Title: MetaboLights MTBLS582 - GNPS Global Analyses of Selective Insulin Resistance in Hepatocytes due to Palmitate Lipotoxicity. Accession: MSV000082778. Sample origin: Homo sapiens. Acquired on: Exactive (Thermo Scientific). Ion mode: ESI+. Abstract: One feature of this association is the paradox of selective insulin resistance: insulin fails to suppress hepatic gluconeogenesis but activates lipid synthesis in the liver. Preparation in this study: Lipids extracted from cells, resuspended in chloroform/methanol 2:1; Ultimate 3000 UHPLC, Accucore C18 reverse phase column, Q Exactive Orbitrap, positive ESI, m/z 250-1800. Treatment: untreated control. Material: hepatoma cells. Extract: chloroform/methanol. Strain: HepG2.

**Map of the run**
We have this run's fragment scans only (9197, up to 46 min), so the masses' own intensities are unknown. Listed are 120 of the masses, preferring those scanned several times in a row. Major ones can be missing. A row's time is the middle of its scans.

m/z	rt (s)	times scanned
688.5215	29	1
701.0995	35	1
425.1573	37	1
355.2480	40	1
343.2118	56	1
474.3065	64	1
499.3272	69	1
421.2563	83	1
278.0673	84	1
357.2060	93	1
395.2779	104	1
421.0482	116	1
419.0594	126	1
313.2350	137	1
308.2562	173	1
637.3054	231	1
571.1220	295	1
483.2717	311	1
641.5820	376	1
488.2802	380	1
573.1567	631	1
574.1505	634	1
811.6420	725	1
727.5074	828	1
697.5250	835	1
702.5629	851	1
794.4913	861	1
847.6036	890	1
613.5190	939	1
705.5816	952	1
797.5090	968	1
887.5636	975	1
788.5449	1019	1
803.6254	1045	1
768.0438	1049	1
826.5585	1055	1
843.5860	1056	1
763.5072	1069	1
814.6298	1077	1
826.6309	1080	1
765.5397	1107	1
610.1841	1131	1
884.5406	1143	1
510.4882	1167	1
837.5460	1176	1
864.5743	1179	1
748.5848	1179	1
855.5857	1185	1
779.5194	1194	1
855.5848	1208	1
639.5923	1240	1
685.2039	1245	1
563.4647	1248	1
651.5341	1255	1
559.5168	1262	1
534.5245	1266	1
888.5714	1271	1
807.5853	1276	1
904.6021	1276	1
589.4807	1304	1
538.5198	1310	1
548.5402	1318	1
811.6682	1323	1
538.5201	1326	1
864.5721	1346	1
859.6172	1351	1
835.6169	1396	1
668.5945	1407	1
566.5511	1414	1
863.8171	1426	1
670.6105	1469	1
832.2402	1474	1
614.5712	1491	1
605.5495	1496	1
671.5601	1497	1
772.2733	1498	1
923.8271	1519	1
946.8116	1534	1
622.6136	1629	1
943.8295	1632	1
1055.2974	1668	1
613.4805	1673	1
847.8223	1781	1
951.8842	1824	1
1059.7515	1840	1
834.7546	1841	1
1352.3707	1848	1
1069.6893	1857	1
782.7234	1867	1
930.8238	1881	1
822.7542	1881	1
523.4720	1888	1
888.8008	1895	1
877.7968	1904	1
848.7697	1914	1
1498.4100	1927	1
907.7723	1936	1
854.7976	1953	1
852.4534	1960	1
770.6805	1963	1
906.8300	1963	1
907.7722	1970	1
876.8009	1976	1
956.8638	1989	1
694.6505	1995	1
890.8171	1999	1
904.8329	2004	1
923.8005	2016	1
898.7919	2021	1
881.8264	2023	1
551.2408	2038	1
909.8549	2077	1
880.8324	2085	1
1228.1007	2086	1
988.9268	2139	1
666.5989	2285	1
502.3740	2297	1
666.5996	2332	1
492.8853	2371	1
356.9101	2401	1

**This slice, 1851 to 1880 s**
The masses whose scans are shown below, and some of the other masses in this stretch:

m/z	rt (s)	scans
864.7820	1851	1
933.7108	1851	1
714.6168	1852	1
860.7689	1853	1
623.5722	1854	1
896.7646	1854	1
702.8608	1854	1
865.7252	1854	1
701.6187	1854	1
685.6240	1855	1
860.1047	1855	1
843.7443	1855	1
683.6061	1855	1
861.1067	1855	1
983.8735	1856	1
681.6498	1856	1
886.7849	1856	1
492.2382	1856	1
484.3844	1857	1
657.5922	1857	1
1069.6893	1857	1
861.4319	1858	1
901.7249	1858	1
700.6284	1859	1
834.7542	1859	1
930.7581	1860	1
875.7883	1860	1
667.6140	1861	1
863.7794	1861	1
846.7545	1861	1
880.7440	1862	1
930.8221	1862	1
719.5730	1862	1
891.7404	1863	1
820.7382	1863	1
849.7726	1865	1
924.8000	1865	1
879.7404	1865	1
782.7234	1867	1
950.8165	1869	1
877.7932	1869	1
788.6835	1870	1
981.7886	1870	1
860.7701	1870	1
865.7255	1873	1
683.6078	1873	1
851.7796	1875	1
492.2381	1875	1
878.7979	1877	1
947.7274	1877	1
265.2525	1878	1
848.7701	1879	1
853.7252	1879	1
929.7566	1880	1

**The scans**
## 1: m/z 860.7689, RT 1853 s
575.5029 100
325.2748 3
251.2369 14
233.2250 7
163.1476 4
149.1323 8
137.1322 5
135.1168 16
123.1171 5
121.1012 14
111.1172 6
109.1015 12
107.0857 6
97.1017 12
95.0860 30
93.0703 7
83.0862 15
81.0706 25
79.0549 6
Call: [M+NH4]+ of TG 51:3, C54H98O6 (rule-based lipid annotation). Sum composition; the individual chains are not resolved.
Fragment ions: 79.0549 C6H7+; 81.0706 C6H9+; 83.0862 C6H11+; 93.0703 C7H9+; 95.0860 C7H11+; 97.1017 C7H13+; 107.0857 C8H11+; 109.1015 C8H13+; 111.1172 C8H15+; 121.1012 C9H13+; 123.1171 C9H15+; 135.1168 C10H15+; 137.1322 C10H17+; 149.1323 C11H17+; 251.2369 C17H31O+

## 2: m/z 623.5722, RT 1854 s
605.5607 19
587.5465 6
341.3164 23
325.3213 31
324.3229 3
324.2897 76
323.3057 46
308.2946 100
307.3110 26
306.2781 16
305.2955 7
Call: Likely formula C38H74N2O4 ([M+H]+, ion C38H75N2O4+).

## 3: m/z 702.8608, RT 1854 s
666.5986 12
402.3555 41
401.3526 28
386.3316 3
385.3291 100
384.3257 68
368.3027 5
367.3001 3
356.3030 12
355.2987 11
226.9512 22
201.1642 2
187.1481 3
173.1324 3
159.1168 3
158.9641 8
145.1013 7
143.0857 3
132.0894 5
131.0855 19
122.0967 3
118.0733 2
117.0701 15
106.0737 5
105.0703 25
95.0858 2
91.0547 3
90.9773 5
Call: Fragments with one fitting formula: 145.1013 C11H13+, 131.0855 C10H11+, 117.0701 C9H9+, 105.0703 C8H9+.

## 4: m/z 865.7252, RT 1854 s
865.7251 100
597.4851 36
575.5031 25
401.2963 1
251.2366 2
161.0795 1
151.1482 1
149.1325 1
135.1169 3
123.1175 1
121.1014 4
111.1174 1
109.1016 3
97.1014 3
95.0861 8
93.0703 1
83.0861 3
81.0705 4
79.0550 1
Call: Comes out with scan 1, and the two masses fit one molecule, C54H98O6, as [M+NH4]+ there and [M+Na]+ here. So this ion is probably C54H98NaO6+.
Fragment ions: 81.0705 C6H9+; 83.0861 C6H11+; 95.0861 C7H11+; 97.1014 C7H13+; 109.1016 C8H13+; 121.1014 C9H13+; 135.1169 C10H15+; 575.5031 C35H68NaO4+; 865.7251 C54H98NaO6+ precursor

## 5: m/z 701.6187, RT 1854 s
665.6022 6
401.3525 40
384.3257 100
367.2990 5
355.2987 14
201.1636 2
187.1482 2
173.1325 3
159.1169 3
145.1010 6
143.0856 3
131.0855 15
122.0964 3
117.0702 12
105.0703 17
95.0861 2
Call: Best ion formula, uncertain: C44H81N2O4+. Class: Fatty Acyls.
Structure candidates for C44H80N2O4 [M+H]+, most likely first: CCCCCCC(O)CCCCCCCCCCC(=O)NCc1cccc(CNC(=O)CCCCCCCCCCC(O)CCCCCC)c1, p=42%; something else, p=58%
Fragment ions: 105.0703 C8H9+; 117.0702 C9H9+; 131.0855 C10H11+; 145.1010 C11H13+; 665.6022 C44H77N2O2+ loss of 2 H2O

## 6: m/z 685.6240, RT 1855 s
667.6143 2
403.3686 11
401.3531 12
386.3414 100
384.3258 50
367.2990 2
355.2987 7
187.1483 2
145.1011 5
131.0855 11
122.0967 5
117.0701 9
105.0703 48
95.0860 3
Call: Best ion formula, uncertain: C44H81N2O3+.

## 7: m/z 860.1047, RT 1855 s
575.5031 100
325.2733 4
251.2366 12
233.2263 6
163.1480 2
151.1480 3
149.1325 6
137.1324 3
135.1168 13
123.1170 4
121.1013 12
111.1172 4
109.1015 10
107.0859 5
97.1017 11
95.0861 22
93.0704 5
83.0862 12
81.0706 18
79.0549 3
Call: Fragments with one fitting formula: 135.1168 C10H15+, 121.1013 C9H13+, 109.1015 C8H13+, 97.1017 C7H13+, 95.0861 C7H11+, 83.0862 C6H11+, 81.0706 C6H9+.

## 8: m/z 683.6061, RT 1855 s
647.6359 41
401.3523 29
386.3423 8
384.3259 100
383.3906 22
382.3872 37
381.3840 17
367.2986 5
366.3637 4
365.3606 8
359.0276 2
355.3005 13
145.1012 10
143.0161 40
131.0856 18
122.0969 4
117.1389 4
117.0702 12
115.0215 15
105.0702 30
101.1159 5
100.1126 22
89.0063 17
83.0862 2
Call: Fragments with one fitting formula: 131.0856 C10H11+, 117.0702 C9H9+, 105.0702 C8H9+, 100.1126 C6H14N+.

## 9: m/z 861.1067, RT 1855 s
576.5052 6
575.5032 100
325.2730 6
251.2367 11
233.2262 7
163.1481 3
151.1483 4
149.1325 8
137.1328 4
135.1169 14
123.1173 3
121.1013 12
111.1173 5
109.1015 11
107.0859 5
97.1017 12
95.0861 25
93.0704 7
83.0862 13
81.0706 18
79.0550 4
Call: Fragments with one fitting formula: 135.1169 C10H15+, 121.1013 C9H13+, 109.1015 C8H13+, 97.1017 C7H13+, 95.0861 C7H11+, 93.0704 C7H9+, 83.0862 C6H11+, 81.0706 C6H9+.

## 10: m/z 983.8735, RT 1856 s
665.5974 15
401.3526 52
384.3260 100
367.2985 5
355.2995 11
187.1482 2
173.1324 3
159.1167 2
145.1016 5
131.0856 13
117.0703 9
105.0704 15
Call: Fragments with one fitting formula: 131.0856 C10H11+, 117.0703 C9H9+, 105.0704 C8H9+.

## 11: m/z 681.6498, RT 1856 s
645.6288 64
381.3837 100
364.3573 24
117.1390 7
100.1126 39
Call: Composition C42H85N2O4+; not identified further.

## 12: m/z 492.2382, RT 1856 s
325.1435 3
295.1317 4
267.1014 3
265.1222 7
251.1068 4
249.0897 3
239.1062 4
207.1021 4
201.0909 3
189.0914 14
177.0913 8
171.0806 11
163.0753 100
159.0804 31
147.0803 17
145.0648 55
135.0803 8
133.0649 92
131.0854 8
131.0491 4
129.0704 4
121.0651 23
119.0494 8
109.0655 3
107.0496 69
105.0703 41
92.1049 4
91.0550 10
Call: Likely formula C29H30O6 ([M+NH4]+, ion C29H34NO6+). Class: Benzene and substituted derivatives.
Structure candidates for C29H30O6 [M+NH4]+, most likely first: c1ccc(OCC2CO2)c(Cc2cccc(Cc3ccccc3OCC3CO3)c2OCC2CO2)c1, p=9%; CC(c1ccc(OCC2CO2)cc1)(c1ccc(OCC2CO2)cc1)c1ccc(OCC2CO2)cc1, p=6%; c1cc(OCC2CO2)ccc1Cc1ccc(Cc2ccc(OCC3CO3)cc2)c(OCC2CO2)c1, p=4%; something else, p=81%
Fragment ions: 91.0550 C7H7+; 105.0703 C8H9+; 107.0496 C7H7O+; 119.0494 C8H7O+; 121.0651 C8H9O+; 129.0704 C10H9+; 131.0491 C9H7O+; 131.0854 C10H11+; 133.0649 C9H9O+; 135.0803 C9H11O+; 145.0648 C10H9O+; 147.0803 C10H11O+; 159.0804 C11H11O+; 163.0753 C10H11O2+; 171.0806 C12H11O+; 177.0913 C11H13O2+; 189.0914 C12H13O2+; 207.1021 C12H15O3+; 251.1068 C17H15O2+

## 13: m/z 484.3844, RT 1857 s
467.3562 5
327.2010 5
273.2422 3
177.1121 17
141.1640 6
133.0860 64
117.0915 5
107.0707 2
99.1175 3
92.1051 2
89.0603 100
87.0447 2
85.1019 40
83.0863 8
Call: [M+NH4]+ of C24H50O8; a weak lead is CCCCCCCCCCOCCOCCOCCOCCOCCOCCOCCO or something close to it. Class: Organooxygen compounds.
Fragment ions: 83.0863 C6H11+; 85.1019 C6H13+; 89.0603 C4H9O2+; 117.0915 C6H13O2+; 133.0860 C6H13O3+; 141.1640 C10H21+; 177.1121 C8H17O4+

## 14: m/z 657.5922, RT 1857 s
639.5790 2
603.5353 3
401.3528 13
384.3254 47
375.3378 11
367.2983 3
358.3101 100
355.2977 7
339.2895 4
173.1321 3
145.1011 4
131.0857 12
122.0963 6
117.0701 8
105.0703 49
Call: Best ion formula, uncertain: C42H77N2O3+.

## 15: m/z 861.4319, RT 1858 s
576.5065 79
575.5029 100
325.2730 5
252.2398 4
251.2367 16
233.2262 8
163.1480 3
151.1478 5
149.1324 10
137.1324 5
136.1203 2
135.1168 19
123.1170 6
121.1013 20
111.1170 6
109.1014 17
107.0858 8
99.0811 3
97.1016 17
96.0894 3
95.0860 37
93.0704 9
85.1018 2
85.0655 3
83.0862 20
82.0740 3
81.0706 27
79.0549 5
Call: Fragments with one fitting formula: 135.1168 C10H15+, 123.1170 C9H15+, 121.1013 C9H13+, 111.1170 C8H15+, 109.1014 C8H13+, 107.0858 C8H11+, 97.1016 C7H13+, 95.0860 C7H11+, 93.0704 C7H9+, 83.0862 C6H11+, 81.0706 C6H9+, 79.0549 C6H7+.

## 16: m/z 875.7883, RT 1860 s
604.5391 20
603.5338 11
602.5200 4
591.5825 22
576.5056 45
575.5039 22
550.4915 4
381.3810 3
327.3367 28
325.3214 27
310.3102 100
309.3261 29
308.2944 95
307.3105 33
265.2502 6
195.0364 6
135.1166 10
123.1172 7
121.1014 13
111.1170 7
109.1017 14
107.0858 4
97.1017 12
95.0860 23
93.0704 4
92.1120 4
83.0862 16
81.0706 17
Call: Fragments with one fitting formula: 123.1172 C9H15+, 121.1014 C9H13+, 111.1170 C8H15+, 109.1017 C8H13+, 97.1017 C7H13+, 95.0860 C7H11+, 83.0862 C6H11+, 81.0706 C6H9+.

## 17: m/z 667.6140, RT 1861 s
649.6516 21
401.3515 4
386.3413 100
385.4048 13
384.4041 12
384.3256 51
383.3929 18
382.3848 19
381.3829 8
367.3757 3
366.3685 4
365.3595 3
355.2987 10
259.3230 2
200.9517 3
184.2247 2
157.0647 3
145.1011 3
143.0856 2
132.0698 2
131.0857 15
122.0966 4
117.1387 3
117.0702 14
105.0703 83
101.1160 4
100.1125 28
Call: Best ion formula, uncertain: C44H79N2O2+. Another ion of the same compound would help confirm this.

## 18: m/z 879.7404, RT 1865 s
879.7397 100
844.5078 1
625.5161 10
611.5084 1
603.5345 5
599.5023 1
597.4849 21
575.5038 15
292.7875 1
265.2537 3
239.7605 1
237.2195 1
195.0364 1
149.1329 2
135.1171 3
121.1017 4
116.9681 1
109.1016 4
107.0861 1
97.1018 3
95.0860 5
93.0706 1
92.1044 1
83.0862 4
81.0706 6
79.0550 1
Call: Best ion formula, uncertain: C55H100NaO6+. Class: Glycerolipids.
Fragment ions: 81.0706 C6H9+; 83.0862 C6H11+; 93.0706 C7H9+; 95.0860 C7H11+; 97.1018 C7H13+; 109.1016 C8H13+; 121.1017 C9H13+; 135.1171 C10H15+; 149.1329 C11H17+; 237.2195 C14H30NaO+; 265.2537 C18H33O+; 599.5023 C37H68NaO4+; 603.5345 C37H72NaO4+; 879.7397 C55H100NaO6+ precursor

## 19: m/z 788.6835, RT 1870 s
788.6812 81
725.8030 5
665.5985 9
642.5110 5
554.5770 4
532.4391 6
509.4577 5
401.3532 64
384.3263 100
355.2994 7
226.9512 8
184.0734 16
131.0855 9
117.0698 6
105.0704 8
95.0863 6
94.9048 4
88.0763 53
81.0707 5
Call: Best ion formula, uncertain: C48H92NaO6+. What was isolated is the M+1 isotope of that ion.

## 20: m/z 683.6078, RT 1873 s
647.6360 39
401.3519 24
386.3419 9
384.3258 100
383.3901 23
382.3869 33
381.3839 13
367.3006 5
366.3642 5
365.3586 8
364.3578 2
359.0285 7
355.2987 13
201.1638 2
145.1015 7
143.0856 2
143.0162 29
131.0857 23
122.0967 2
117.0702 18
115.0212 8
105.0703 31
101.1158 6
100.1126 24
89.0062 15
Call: Fragments with one fitting formula: 145.1015 C11H13+, 131.0857 C10H11+, 117.0702 C9H9+, 105.0703 C8H9+, 100.1126 C6H14N+.

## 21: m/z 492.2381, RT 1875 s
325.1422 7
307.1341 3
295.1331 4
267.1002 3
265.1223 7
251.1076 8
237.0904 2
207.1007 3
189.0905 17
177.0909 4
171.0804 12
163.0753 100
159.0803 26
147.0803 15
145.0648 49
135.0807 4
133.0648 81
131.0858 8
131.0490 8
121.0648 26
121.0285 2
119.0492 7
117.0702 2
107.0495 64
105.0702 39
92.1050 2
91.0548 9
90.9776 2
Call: Likely formula C29H30O6 ([M+NH4]+, ion C29H34NO6+). Class: Benzene and substituted derivatives.
Structure candidates for C29H30O6 [M+NH4]+, most likely first: c1ccc(OCC2CO2)c(Cc2cccc(Cc3ccccc3OCC3CO3)c2OCC2CO2)c1, p=9%; CC(c1ccc(OCC2CO2)cc1)(c1ccc(OCC2CO2)cc1)c1ccc(OCC2CO2)cc1, p=6%; c1cc(OCC2CO2)ccc1Cc1ccc(Cc2ccc(OCC3CO3)cc2)c(OCC2CO2)c1, p=4%; something else, p=81%
Fragment ions: 91.0548 C7H7+; 105.0702 C8H9+; 107.0495 C7H7O+; 119.0492 C8H7O+; 121.0648 C8H9O+; 131.0490 C9H7O+; 131.0858 C10H11+; 133.0648 C9H9O+; 145.0648 C10H9O+; 147.0803 C10H11O+; 159.0803 C11H11O+; 163.0753 C10H11O2+; 171.0804 C12H11O+; 251.1076 C17H15O2+

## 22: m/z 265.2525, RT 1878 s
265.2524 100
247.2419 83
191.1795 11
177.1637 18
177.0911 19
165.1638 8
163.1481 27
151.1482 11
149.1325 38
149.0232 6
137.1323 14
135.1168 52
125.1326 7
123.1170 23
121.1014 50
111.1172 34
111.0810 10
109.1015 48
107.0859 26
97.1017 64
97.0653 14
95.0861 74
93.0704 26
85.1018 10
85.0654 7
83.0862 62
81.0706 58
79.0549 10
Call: Composition C18H33O+; not identified further. Class: Fatty Acyls.
Fragment ions: 79.0549 C6H7+; 81.0706 C6H9+; 83.0862 C6H11+; 85.0654 C5H9O+; 85.1018 C6H13+; 93.0704 C7H9+; 95.0861 C7H11+; 97.0653 C6H9O+; 97.1017 C7H13+; 107.0859 C8H11+; 109.1015 C8H13+; 111.0810 C7H11O+; 111.1172 C8H15+; 121.1014 C9H13+; 123.1170 C9H15+; 125.1326 C9H17+; 135.1168 C10H15+; 137.1323 C10H17+; 149.1325 C11H17+; 151.1482 C11H19+; 163.1481 C12H19+; 165.1638 C12H21+; 177.1637 C13H21+ loss of C5H12O; 191.1795 C14H23+ loss of C4H10O; 265.2524 C18H33O+ precursor

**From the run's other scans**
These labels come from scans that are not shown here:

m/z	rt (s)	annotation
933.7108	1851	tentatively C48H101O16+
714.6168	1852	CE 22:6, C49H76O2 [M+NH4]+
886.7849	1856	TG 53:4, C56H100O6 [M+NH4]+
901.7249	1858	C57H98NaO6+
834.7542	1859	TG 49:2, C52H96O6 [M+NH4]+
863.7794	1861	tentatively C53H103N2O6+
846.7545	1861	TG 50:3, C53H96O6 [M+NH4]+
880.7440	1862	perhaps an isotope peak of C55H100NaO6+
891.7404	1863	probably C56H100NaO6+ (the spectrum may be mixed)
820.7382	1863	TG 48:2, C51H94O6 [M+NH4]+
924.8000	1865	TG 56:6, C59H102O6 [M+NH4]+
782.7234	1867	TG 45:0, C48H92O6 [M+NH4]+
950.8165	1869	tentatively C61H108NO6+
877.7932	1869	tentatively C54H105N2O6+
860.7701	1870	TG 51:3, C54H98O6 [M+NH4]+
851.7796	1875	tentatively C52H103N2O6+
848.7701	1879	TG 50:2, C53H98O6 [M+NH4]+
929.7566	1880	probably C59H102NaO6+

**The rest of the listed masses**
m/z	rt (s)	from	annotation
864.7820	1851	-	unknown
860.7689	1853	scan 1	TG 51:3, C54H98O6 [M+NH4]+
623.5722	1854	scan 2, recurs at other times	probably C38H74N2O4 [M+H]+ (perhaps background, or a peak's tail)
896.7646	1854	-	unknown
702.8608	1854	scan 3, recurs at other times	unknown (perhaps background, or a peak's tail)
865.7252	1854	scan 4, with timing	probably [M+Na]+ of the molecule that gives 860.7689 (TG 51:3)
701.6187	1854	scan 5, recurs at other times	tentatively C44H81N2O4+ (perhaps background, or a peak's tail)
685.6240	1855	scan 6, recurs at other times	tentatively C44H81N2O3+ (perhaps background, or a peak's tail)
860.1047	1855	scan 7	unknown
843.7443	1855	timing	probably [M+H]+ of the molecule that gives 860.7689 (TG 51:3)
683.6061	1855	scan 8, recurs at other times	unknown (perhaps background, or a peak's tail)
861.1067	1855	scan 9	unknown
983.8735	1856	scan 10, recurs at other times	unknown (perhaps background, or a peak's tail)
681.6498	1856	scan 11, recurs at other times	probably C42H85N2O4+ (perhaps background, or a peak's tail)
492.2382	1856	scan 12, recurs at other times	probably C29H30O6 [M+NH4]+ (perhaps background, or a peak's tail)
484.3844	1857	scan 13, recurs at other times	tentatively CCCCCCCCCCOCCOCCOCCOCCOCCOCCOCCO or an isomer, C24H50O8 [M+NH4]+, usually a lab contaminant (perhaps background, or a peak's tail)
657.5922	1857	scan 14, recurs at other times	tentatively C42H77N2O3+ (perhaps background, or a peak's tail)
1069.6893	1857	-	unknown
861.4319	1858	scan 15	unknown
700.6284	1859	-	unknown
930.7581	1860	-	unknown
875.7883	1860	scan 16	unknown
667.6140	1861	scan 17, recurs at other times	tentatively C44H79N2O2+ (perhaps background, or a peak's tail)
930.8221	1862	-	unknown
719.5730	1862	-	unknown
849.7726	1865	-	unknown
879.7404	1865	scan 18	tentatively C55H100NaO6+
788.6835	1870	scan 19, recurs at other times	perhaps an isotope peak of C48H92NaO6+ (perhaps background, or a peak's tail)
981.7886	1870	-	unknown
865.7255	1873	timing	probably [M+Na]+ of the molecule that gives 860.7701 (TG 51:3)
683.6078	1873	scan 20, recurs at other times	unknown (perhaps background, or a peak's tail)
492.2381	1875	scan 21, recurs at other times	probably C29H30O6 [M+NH4]+ (perhaps background, or a peak's tail)
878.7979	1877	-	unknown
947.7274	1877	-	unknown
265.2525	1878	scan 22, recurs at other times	C18H33O+ (perhaps background, or a peak's tail)
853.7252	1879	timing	probably [M+Na]+ of the molecule that gives 848.7701 (TG 50:2)

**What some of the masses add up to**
- At 1853 s, 3 masses probably come from one molecule, TG 51:3 (C54H98O6): 860.7689 [M+NH4]+, 843.7443 [M+H]+ and 865.7252 [M+Na]+.
- At 1870 s, 2 masses probably come from one molecule, TG 51:3 (C54H98O6): 860.7701 [M+NH4]+ and 865.7255 [M+Na]+.
- At 1879 s, 2 masses probably come from one molecule, TG 50:2 (C53H98O6): 848.7701 [M+NH4]+ and 853.7252 [M+Na]+.